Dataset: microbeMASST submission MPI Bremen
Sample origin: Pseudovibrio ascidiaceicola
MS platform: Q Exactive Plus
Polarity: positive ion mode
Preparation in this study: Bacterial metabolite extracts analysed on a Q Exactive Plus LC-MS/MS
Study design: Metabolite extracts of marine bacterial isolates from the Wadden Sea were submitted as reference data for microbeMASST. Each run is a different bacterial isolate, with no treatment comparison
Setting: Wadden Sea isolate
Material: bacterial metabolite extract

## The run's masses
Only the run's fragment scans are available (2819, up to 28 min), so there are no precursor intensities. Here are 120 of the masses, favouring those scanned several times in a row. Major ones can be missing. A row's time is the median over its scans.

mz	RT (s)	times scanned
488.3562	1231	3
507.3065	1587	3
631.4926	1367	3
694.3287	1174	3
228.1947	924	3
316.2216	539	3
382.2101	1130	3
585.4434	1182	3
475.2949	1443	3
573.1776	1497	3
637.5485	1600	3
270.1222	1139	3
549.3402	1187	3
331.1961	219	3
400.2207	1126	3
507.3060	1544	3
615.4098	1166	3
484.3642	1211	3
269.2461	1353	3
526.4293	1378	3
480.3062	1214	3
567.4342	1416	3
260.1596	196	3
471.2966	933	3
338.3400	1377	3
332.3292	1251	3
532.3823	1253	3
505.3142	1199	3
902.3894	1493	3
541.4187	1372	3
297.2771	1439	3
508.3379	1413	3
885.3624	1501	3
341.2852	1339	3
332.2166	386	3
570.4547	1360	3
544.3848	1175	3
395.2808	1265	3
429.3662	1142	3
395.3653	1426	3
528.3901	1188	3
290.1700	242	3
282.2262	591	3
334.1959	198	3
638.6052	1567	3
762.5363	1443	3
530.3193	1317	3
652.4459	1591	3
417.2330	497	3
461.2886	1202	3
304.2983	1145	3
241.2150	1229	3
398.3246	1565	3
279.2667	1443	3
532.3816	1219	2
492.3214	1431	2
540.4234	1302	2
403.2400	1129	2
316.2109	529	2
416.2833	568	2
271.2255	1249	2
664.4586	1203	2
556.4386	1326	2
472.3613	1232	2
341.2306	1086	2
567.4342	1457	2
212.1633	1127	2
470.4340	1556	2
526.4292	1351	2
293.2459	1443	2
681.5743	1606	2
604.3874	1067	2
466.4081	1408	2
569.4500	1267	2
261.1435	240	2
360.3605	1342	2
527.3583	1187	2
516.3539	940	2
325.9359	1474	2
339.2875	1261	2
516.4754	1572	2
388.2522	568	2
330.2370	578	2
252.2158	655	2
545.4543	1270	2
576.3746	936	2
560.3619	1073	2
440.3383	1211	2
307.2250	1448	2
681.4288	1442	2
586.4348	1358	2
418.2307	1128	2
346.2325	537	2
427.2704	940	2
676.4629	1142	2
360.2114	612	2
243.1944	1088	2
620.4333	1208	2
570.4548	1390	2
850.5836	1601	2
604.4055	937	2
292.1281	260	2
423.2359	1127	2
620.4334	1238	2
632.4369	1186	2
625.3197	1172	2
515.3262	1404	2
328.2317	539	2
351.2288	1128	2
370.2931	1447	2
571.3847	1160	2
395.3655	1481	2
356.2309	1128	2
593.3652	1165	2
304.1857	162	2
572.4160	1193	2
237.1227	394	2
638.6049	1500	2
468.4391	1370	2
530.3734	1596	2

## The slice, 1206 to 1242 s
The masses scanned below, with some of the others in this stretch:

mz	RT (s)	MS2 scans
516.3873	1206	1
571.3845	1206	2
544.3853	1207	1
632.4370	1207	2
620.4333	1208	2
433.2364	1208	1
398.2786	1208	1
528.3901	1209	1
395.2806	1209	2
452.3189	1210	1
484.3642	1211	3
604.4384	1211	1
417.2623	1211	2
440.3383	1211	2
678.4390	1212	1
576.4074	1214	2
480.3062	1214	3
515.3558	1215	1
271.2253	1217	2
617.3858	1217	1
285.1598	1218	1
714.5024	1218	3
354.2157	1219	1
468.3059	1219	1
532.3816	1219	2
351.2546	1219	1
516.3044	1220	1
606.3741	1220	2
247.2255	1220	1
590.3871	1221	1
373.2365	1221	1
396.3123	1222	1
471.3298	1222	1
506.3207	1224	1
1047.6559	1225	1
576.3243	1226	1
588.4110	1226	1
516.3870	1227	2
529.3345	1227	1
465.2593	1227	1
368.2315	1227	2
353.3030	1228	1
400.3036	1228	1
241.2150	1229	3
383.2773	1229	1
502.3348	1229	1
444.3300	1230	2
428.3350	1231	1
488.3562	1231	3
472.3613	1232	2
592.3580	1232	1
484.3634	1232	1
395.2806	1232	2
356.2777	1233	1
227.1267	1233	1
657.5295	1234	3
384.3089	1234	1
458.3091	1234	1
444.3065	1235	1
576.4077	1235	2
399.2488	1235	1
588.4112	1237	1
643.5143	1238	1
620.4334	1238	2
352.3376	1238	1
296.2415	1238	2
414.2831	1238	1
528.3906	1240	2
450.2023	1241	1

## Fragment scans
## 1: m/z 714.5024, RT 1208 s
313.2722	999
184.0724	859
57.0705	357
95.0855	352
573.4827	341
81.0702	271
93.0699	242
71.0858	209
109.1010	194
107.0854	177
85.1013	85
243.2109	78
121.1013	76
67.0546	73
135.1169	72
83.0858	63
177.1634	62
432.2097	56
The ion is C39H73NO8P+. Confidence 0.99.
Assigned peaks:
57.0705 C4H9+
67.0546 C5H7+
71.0858 C5H11+
81.0702 C6H9+
83.0858 C6H11+
85.1013 C6H13+
93.0699 C7H9+
95.0855 C7H11+
107.0854 C8H11+
109.1010 C8H13+
121.1013 C9H13+
135.1169 C10H15+
177.1634 C13H21+
184.0724 C5H15NO4P+
243.2109 C18H27+
313.2722 C19H37O3+

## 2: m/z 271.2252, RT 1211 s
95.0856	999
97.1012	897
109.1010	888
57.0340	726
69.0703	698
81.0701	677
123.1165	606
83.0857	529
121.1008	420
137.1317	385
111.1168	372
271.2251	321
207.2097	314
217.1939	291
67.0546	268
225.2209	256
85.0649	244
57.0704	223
The ion is C16H31O3+. Confidence 1.00.
Assigned peaks:
57.0340 C3H5O+
57.0704 C4H9+
67.0546 C5H7+
69.0703 C5H9+
81.0701 C6H9+
83.0857 C6H11+
85.0649 C5H9O+
95.0856 C7H11+
97.1012 C7H13+
109.1010 C8H13+
111.1168 C8H15+
121.1008 C9H13+
123.1165 C9H15+
137.1317 C10H17+
207.2097 C15H27+ (loss of CH2O2 + H2O)
217.1939 C16H25+ (loss of 3 H2O)
225.2209 C15H29O+ (loss of CH2O2)
271.2251 C16H31O3+ (precursor)

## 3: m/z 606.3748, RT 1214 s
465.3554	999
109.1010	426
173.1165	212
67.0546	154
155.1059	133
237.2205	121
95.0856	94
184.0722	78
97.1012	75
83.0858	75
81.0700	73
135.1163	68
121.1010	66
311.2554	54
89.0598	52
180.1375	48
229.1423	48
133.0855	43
The ion is C30H57NO9P+. Confidence 0.97.
Assigned peaks:
67.0546 C5H7+
81.0700 C6H9+
83.0858 C6H11+
89.0598 C4H9O2+
95.0856 C7H11+
97.1012 C7H13+
109.1010 C8H13+
121.1010 C9H13+
133.0855 C6H13O3+
135.1163 C10H15+
155.1059 C9H15O2+
173.1165 C9H17O3+
180.1375 C11H18NO+
184.0722 C5H15NO4P+
229.1423 C12H21O4+
237.2205 C16H29O+
465.3554 C28H49O5+

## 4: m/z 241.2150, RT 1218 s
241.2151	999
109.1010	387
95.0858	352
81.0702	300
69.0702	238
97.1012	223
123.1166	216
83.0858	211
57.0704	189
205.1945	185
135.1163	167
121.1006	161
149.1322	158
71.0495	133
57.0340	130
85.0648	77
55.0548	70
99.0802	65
The ion is C15H29O2+. Confidence 0.99.
Assigned peaks:
55.0548 C4H7+
57.0340 C3H5O+
57.0704 C4H9+
69.0702 C5H9+
71.0495 C4H7O+
81.0702 C6H9+
83.0858 C6H11+
85.0648 C5H9O+
95.0858 C7H11+
97.1012 C7H13+
99.0802 C6H11O+
109.1010 C8H13+
121.1006 C9H13+
123.1166 C9H15+
205.1945 C15H25+ (loss of 2 H2O)
241.2151 C15H29O2+ (precursor)

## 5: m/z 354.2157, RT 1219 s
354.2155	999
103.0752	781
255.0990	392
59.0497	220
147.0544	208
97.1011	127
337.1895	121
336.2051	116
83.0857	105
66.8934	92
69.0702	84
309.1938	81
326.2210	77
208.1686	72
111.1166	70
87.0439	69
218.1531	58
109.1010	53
C21H28N3O2+; most likely C21H27N3O2 as [M+H]+. No structure assigned. Confidence 0.79.
Assigned peaks:
59.0497 C3H7O+
69.0702 C5H9+
83.0857 C6H11+
87.0439 C4H7O2+
97.1011 C7H13+
103.0752 C5H11O2+
109.1010 C8H13+
111.1166 C8H15+
147.0544 C8H7N2O+
208.1686 C13H22NO+
218.1531 C14H20NO+
255.0990 C14H13N3O2+•
326.2210 C20H28N3O+ (loss of CO)
336.2051 C21H26N3O+ (loss of H2O)
337.1895 C21H25N2O2+ (loss of NH3)
354.2155 C21H28N3O2+ (precursor)

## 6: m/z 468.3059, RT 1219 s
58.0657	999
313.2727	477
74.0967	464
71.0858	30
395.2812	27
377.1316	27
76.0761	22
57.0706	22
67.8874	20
Tentative composition C22H47NO7P+. This scan alone may not settle the call. Confidence 0.81.
Assigned peaks:
58.0657 C3H8N+
74.0967 C4H12N+
313.2727 C19H37O3+

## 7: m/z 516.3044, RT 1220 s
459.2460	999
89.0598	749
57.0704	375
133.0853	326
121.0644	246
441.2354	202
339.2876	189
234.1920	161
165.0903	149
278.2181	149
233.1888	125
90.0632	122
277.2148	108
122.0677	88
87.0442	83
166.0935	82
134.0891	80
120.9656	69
C24H48NNaO7P+; most likely C24H48NO7P as [M+Na]+. No structure assigned. This ion alone may not settle the call. Confidence 0.81.
Assigned peaks:
57.0704 C4H9+
87.0442 C4H7O2+
121.0644 C8H9O+
165.0903 C10H13O2+
233.1888 C16H25O+
277.2148 C18H29O2+
441.2354 C21H39NaO6P+ (loss of C3H9NO)
459.2460 C21H41NaO7P+ (loss of C3H7N)

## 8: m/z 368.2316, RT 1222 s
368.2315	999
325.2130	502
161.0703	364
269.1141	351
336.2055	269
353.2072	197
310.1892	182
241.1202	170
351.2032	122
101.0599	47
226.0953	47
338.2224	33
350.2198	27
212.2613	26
C22H30N3O2+; most likely C22H29N3O2 as [M+H]+. No structure assigned. Confidence 0.93.
Structure candidates for C22H29N3O2 [M+H]+, most likely first:
0.14 CCCCCCCc1c(C)[nH]c(C=C2N=C(c3ccc[nH]3)C=C2O)c1OC (in silico)
0.03 CCCCCCCc1c(C)[nH]c(C=C2N=C(c3ccc[nH]3)C=C2OC)c1O (in silico)
0.83 none of these
Assigned peaks:
101.0599 C5H9O2+
161.0703 C9H9N2O+
241.1202 C14H15N3O+•
325.2130 C20H27N3O+•
336.2055 C21H26N3O+ (loss of CH4O)
338.2224 C21H28N3O+ (loss of CH2O)
368.2315 C22H30N3O2+ (precursor)

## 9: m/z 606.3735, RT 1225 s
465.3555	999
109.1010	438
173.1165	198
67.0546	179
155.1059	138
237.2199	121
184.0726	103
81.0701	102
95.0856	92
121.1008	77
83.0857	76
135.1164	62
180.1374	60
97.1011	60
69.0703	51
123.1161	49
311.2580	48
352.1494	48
The ion is C30H57NO9P+. Confidence 0.97. Likely class: Glycerophospholipids.
Assigned peaks:
67.0546 C5H7+
69.0703 C5H9+
81.0701 C6H9+
83.0857 C6H11+
95.0856 C7H11+
97.1011 C7H13+
109.1010 C8H13+
121.1008 C9H13+
123.1161 C9H15+
135.1164 C10H15+
155.1059 C9H15O2+
173.1165 C9H17O3+
180.1374 C11H18NO+
184.0726 C5H15NO4P+
237.2199 C16H29O+
311.2580 C19H35O3+
465.3555 C28H49O5+

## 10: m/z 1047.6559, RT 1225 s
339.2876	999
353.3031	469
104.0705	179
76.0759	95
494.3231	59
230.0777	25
Tentative composition C56H96NaO16+. This ion alone may not settle the call. Confidence 0.66.

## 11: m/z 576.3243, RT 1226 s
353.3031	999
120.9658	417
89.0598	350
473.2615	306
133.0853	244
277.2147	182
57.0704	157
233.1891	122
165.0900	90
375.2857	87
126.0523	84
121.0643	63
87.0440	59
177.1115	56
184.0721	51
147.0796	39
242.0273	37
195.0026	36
Fragments with one fitting formula: 121.0643 C8H9O+, 89.0598 C4H9O2+, 87.0440 C4H7O2+. Often a marker: 89.0598 (polyethylene glycol unit); isomers are possible.

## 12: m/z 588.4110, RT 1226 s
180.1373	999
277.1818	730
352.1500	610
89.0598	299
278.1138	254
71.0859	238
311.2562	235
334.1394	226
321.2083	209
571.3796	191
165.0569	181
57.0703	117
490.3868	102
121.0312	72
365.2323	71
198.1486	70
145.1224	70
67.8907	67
Fragments with one fitting formula: 145.1224 C8H17O2+, 89.0598 C4H9O2+, 71.0859 C5H11+, 57.0703 C4H9+. Often a marker: 89.0598 (polyethylene glycol unit); isomers are possible.

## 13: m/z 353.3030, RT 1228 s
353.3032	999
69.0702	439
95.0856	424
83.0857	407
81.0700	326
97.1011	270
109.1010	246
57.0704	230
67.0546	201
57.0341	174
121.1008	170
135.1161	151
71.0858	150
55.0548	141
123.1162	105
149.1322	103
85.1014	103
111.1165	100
Probably MG 19:1, C22H42O4, as [M+H-H2O]+. Confidence 0.86.
Assigned peaks:
55.0548 C4H7+
57.0341 C3H5O+
57.0704 C4H9+
67.0546 C5H7+
69.0702 C5H9+
71.0858 C5H11+
81.0700 C6H9+
83.0857 C6H11+
85.1014 C6H13+
95.0856 C7H11+
97.1011 C7H13+
109.1010 C8H13+
111.1165 C8H15+
121.1008 C9H13+
123.1162 C9H15+
135.1161 C10H15+
149.1322 C11H17+
353.3032 C22H41O3+ (precursor)

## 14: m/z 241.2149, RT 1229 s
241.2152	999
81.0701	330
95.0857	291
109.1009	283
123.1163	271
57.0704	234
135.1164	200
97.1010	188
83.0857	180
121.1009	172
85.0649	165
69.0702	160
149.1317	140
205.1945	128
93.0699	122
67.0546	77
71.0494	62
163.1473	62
The ion is C15H29O2+. Confidence 0.99.
Assigned peaks:
57.0704 C4H9+
67.0546 C5H7+
69.0702 C5H9+
71.0494 C4H7O+
81.0701 C6H9+
83.0857 C6H11+
85.0649 C5H9O+
93.0699 C7H9+
95.0857 C7H11+
97.1010 C7H13+
109.1009 C8H13+
121.1009 C9H13+
123.1163 C9H15+
163.1473 C12H19+
205.1945 C15H25+ (loss of 2 H2O)
241.2152 C15H29O2+ (precursor)

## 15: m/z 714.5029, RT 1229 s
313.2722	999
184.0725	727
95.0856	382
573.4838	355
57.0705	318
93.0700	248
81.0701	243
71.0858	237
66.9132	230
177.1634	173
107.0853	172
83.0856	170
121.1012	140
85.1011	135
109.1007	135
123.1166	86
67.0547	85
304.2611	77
The ion is C39H73NO8P+. Confidence 0.99.
Assigned peaks:
57.0705 C4H9+
67.0547 C5H7+
71.0858 C5H11+
81.0701 C6H9+
83.0856 C6H11+
85.1011 C6H13+
93.0700 C7H9+
95.0856 C7H11+
107.0853 C8H11+
109.1007 C8H13+
121.1012 C9H13+
123.1166 C9H15+
177.1634 C13H21+
184.0725 C5H15NO4P+
313.2722 C19H37O3+

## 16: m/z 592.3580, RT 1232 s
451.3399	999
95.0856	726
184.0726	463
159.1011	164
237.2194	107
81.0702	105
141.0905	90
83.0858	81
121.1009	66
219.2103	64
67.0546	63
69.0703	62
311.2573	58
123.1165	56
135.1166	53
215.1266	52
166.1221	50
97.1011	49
The ion is C29H55NO9P+. Confidence 0.96. Likely class: Glycerophospholipids.
Assigned peaks:
67.0546 C5H7+
69.0703 C5H9+
81.0702 C6H9+
83.0858 C6H11+
95.0856 C7H11+
97.1011 C7H13+
121.1009 C9H13+
123.1165 C9H15+
135.1166 C10H15+
141.0905 C8H13O2+
159.1011 C8H15O3+
166.1221 C10H16NO+
184.0726 C5H15NO4P+
215.1266 C11H19O4+
219.2103 C16H27+
311.2573 C19H35O3+
451.3399 C27H47O5+

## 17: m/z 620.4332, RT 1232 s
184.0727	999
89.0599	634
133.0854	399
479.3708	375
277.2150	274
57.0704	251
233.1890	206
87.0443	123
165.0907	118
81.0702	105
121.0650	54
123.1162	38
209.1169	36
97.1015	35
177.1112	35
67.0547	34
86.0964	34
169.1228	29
Fragments with one fitting formula: 133.0854 C6H13O3+, 121.0650 C8H9O+, 89.0599 C4H9O2+, 87.0443 C4H7O2+, 81.0702 C6H9+, 57.0704 C4H9+. Often a marker: 133.0854 (polyethylene glycol unit), 89.0599 (polyethylene glycol unit); isomers are possible.

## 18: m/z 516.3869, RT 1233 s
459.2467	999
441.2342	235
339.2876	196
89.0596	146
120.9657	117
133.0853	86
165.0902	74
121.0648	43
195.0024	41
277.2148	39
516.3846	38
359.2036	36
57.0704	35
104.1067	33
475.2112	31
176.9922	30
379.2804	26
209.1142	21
Tentative composition C28H54NO7+. Some main peaks are unassigned, so the spectrum may be mixed.

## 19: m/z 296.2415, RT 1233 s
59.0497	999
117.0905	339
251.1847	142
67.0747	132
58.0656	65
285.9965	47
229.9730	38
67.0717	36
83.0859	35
Tentative composition C14H34NO5+. Confidence 0.71.
Structure candidates for C14H30O5 [M+NH4]+, most likely first:
0.27 CCOCC(C)OCC(C)OCC(C)OCC(C)O
0.08 2-[2-[2-(2-ethoxypropoxy)propoxy]propoxy]propan-1-ol, CCOC(C)COC(C)COC(C)COC(C)CO
0.03 CCOCCCOCCCOCCCOCCCO (in silico)
0.62 none of these
Assigned peaks:
59.0497 C3H7O+
117.0905 C6H13O2+
251.1847 C12H27O5+ (loss of C2H7N)

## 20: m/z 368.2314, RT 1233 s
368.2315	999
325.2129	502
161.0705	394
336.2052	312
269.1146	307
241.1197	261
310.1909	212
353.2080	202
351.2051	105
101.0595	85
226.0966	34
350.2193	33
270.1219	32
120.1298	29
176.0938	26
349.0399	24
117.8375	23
C22H30N3O2+; most likely C22H29N3O2 as [M+H]+. No structure assigned. Confidence 0.93.
Structure candidates for C22H29N3O2 [M+H]+, most likely first:
0.14 CCCCCCCc1c(C)[nH]c(C=C2N=C(c3ccc[nH]3)C=C2O)c1OC (in silico)
0.03 CCCCCCCc1c(C)[nH]c(C=C2N=C(c3ccc[nH]3)C=C2OC)c1O (in silico)
0.83 none of these
Assigned peaks:
101.0595 C5H9O2+
161.0705 C9H9N2O+
226.0966 C13H12N3O+
241.1197 C14H15N3O+•
269.1146 C15H15N3O2+•
310.1909 C19H24N3O+ (loss of C3H6O)
325.2129 C20H27N3O+•
336.2052 C21H26N3O+ (loss of CH4O)
351.2051 C22H27N2O2+ (loss of NH3)
353.2080 C21H27N3O2+•
368.2315 C22H30N3O2+ (precursor)

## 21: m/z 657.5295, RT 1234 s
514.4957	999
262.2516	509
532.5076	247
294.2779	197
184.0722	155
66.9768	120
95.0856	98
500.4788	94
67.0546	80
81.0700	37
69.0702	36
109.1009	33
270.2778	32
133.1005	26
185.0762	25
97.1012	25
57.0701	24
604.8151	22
Tentative composition C37H74N2O5P+. Confidence 0.68.
Structure candidates for C37H73N2O5P [M+H]+, most likely first:
0.16 CCCCCCCCCC=CCCC=CC(O)C(COP(=O)(O)CCN)NC(=O)CCCCCCCCCCCCCCCC (in silico)
0.84 none of these
Assigned peaks:
67.0546 C5H7+
95.0856 C7H11+
184.0722 C5H15NO4P+
262.2516 C18H32N+
294.2779 C19H36NO+
514.4957 C35H64NO+
532.5076 C35H66NO2+

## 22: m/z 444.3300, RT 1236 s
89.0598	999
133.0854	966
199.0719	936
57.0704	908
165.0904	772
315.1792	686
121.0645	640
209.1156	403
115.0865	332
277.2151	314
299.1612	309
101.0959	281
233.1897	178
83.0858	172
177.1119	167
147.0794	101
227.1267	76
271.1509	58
[M+NH4]+ of C24H42O6, probably CC(C)(C)CC(C)(C)c1ccc(OCCOCCOCCOCCOCCO)cc1. Confidence 0.74.
Structure candidates for C24H42O6 [M+NH4]+, most likely first:
0.74 CC(C)(C)CC(C)(C)c1ccc(OCCOCCOCCOCCOCCO)cc1
0.26 none of these
Assigned peaks:
57.0704 C4H9+
83.0858 C6H11+
101.0959 C6H13O+
121.0645 C8H9O+
147.0794 C10H11O+
165.0904 C10H13O2+
227.1267 C12H19O4+
233.1897 C16H25O+
315.1792 C16H27O6+

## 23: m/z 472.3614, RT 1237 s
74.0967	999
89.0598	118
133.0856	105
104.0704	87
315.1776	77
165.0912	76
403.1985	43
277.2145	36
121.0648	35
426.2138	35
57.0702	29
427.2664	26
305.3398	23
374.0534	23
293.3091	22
Tentative composition C26H50NO6+. Confidence 0.78.
Assigned peaks:
165.0912 C10H13O2+

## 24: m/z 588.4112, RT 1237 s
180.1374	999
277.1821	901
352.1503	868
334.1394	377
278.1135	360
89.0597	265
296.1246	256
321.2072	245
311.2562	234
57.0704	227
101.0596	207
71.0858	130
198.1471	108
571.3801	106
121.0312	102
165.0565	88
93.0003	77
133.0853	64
Fragments with one fitting formula: 101.0596 C5H9O2+, 89.0597 C4H9O2+, 71.0858 C5H11+, 57.0704 C4H9+. Often a marker: 89.0597 (polyethylene glycol unit); isomers are possible.

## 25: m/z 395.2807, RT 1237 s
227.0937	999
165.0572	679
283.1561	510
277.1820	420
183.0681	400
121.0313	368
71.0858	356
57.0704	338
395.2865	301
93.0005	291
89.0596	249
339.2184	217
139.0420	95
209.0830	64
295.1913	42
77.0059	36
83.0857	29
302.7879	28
Neutral losses: C4H8 to 339.2184. Fragments with one fitting formula: 89.0596 C4H9O2+, 71.0858 C5H11+. Often a marker: 89.0596 (polyethylene glycol unit); isomers are possible. Candidate ion formulas, none certain: C20H43O5S+ 0.22.

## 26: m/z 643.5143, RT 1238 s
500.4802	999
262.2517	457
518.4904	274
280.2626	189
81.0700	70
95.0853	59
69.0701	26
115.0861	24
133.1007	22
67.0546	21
[M+H]+ of C36H71N2O5P; a weak lead is CCCCCCCCCC=CCCC=CC(O)C(COP(=O)(O)CCN)NC(=O)CCCCCCCCCCCCCCC or something close to it. Confidence 0.52. Likely class: Sphingolipids.
Structure candidates for C36H71N2O5P [M+H]+, most likely first:
0.31 CCCCCCCCCC=CCCC=CC(O)C(COP(=O)(O)CCN)NC(=O)CCCCCCCCCCCCCCC
0.69 none of these
Assigned peaks:
81.0700 C6H9+
95.0853 C7H11+
262.2517 C18H32N+
280.2626 C18H34NO+
500.4802 C34H62NO+
518.4904 C34H64NO2+

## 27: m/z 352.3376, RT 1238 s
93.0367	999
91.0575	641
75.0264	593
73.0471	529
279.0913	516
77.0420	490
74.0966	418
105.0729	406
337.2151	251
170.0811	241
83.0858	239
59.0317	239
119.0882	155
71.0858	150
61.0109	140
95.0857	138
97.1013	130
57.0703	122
Fragments with one fitting formula: 97.1013 C7H13+, 95.0857 C7H11+, 83.0858 C6H11+, 74.0966 C4H12N+, 71.0858 C5H11+, 57.0703 C4H9+.

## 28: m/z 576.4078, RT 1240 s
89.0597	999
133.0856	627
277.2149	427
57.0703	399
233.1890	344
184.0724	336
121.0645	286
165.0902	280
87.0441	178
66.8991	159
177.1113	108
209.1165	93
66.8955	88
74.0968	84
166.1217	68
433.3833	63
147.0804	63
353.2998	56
Candidate ion formulas, none certain: C30H58NO9+ 0.68. Under C30H58NO9+: fragment formulas: 277.2149 C18H29O2+, 233.1890 C16H25O+, 209.1165 C12H17O3+, 177.1113 C8H17O4+, 166.1217 C10H16NO+, 165.0902 C10H13O2+, 147.0804 C10H11O+, 133.0856 C6H13O3+, 121.0645 C8H9O+, 89.0597 C4H9O2+, 87.0441 C4H7O2+, 74.0968 C4H12N+, 57.0703 C4H9+.

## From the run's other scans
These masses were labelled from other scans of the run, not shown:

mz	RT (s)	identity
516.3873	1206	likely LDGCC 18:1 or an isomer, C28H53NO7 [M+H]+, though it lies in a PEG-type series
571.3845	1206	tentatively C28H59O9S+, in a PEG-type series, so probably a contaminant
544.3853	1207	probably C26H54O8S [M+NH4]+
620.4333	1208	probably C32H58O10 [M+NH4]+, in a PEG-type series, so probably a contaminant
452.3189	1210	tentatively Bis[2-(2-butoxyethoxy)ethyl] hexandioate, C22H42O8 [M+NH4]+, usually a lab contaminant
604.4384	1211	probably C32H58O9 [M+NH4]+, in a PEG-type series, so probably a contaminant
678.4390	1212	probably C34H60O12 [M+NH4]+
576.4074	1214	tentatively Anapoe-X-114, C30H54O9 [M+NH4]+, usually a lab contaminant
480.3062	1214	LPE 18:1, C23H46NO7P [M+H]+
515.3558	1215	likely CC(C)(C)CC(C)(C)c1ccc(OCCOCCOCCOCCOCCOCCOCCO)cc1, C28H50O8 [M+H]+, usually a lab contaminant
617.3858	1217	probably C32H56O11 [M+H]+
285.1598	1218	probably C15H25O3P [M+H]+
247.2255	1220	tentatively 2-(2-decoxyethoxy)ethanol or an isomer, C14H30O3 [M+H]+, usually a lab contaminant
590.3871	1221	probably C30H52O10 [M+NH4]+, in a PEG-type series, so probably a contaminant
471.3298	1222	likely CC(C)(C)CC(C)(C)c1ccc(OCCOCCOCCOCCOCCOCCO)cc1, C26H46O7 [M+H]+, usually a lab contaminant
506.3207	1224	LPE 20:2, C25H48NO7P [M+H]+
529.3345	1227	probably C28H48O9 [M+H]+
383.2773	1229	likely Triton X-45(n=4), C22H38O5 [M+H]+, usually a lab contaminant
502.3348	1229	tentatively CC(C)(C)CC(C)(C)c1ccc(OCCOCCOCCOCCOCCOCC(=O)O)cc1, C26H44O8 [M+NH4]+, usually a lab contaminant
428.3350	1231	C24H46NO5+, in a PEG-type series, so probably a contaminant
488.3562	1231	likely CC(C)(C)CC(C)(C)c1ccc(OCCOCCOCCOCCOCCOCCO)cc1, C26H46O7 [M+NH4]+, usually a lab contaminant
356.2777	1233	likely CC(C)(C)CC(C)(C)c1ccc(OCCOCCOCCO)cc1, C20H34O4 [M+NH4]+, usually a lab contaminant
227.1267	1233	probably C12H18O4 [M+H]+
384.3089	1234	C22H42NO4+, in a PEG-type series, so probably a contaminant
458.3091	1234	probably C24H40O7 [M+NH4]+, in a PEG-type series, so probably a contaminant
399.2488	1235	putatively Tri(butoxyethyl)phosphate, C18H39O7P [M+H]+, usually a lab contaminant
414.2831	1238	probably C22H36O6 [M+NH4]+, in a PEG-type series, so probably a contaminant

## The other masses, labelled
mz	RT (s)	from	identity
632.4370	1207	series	probably an ethoxylated polymer, one of a series with steps of C2H4O
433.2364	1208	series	probably an ethoxylated polymer, one of a series with steps of C2H4O
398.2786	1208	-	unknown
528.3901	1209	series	probably an ethoxylated polymer, one of a series with steps of C2H4O
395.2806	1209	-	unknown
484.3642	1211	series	probably an ethoxylated polymer, one of a series with steps of C2H4O
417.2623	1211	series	probably an ethoxylated polymer, one of a series with steps of C2H4O
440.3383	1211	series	probably an ethoxylated polymer, one of a series with steps of C2H4O
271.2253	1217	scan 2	C16H31O3+
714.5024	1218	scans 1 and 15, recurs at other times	C39H73NO8P+ (perhaps background, or a peak's tail)
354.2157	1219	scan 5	probably C21H27N3O2 [M+H]+
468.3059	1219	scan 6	tentatively C22H47NO7P+
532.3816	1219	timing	probably [M+NH4]+ of the molecule that gives 515.3558 (C28H50O8), usually a lab contaminant
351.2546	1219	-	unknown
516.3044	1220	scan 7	probably C24H48NO7P [M+Na]+
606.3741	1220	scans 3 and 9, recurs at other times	C30H57NO9P+ (perhaps background, or a peak's tail)
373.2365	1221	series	probably an ethoxylated polymer, one of a series with steps of C2H4O
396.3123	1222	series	probably an ethoxylated polymer, one of a series with steps of C2H4O
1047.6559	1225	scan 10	tentatively C56H96NaO16+
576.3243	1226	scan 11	unknown
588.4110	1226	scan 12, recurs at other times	unknown (perhaps background, or a peak's tail)
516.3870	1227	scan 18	tentatively C28H54NO7+ (the spectrum may be mixed), in a PEG-type series, so probably a contaminant
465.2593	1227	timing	probably [M+K]+ of the molecule that gives 444.3300 (likely CC(C)(C)CC(C)(C)c1ccc(OCCOCCOCCOCCOCCO)cc1), usually a lab contaminant
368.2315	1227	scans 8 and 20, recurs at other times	probably C22H29N3O2 [M+H]+ (perhaps background, or a peak's tail)
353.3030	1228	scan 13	likely MG 19:1, C22H42O4 [M+H-H2O]+
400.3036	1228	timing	probably [M+NH4]+ of the molecule that gives 383.2773 (likely Triton X-45(n=4)), usually a lab contaminant
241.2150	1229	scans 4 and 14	C15H29O2+
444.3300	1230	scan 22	likely CC(C)(C)CC(C)(C)c1ccc(OCCOCCOCCOCCOCCO)cc1, C24H42O6 [M+NH4]+, usually a lab contaminant
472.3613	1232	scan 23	tentatively C26H50NO6+, in a PEG-type series, so probably a contaminant
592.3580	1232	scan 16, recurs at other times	C29H55NO9P+ (perhaps background, or a peak's tail)
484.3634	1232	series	probably an ethoxylated polymer, one of a series with steps of C2H4O
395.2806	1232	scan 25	unknown
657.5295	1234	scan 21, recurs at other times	tentatively C37H74N2O5P+ (perhaps background, or a peak's tail)
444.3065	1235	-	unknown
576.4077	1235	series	probably an ethoxylated polymer, one of a series with steps of C2H4O
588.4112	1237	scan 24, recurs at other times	unknown (perhaps background, or a peak's tail)
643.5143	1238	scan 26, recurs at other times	tentatively CCCCCCCCCC=CCCC=CC(O)C(COP(=O)(O)CCN)NC(=O)CCCCCCCCCCCCCCC or an isomer, C36H71N2O5P [M+H]+ (perhaps background, or a peak's tail)
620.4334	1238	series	probably an ethoxylated polymer, one of a series with steps of C2H4O
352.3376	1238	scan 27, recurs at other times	unknown (perhaps background, or a peak's tail)
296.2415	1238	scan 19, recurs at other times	tentatively C14H34NO5+ (perhaps background, or a peak's tail)
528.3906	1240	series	probably an ethoxylated polymer, one of a series with steps of C2H4O
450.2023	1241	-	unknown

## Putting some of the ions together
- At 1215 s, 2 masses probably come from one molecule, likely CC(C)(C)CC(C)(C)c1ccc(OCCOCCOCCOCCOCCOCCOCCO)cc1 (C28H50O8), usually a lab contaminant: 515.3558 [M+H]+ and 532.3816 [M+NH4]+.
- At 1229 s, 2 masses probably come from one molecule, likely Triton X-45(n=4) (C22H38O5), usually a lab contaminant: 383.2773 [M+H]+ and 400.3036 [M+NH4]+.
- At 1230 s, 2 masses probably come from one molecule, likely CC(C)(C)CC(C)(C)c1ccc(OCCOCCOCCOCCOCCO)cc1 (C24H42O6), usually a lab contaminant: 444.3300 [M+NH4]+ and 465.2593 [M+K]+.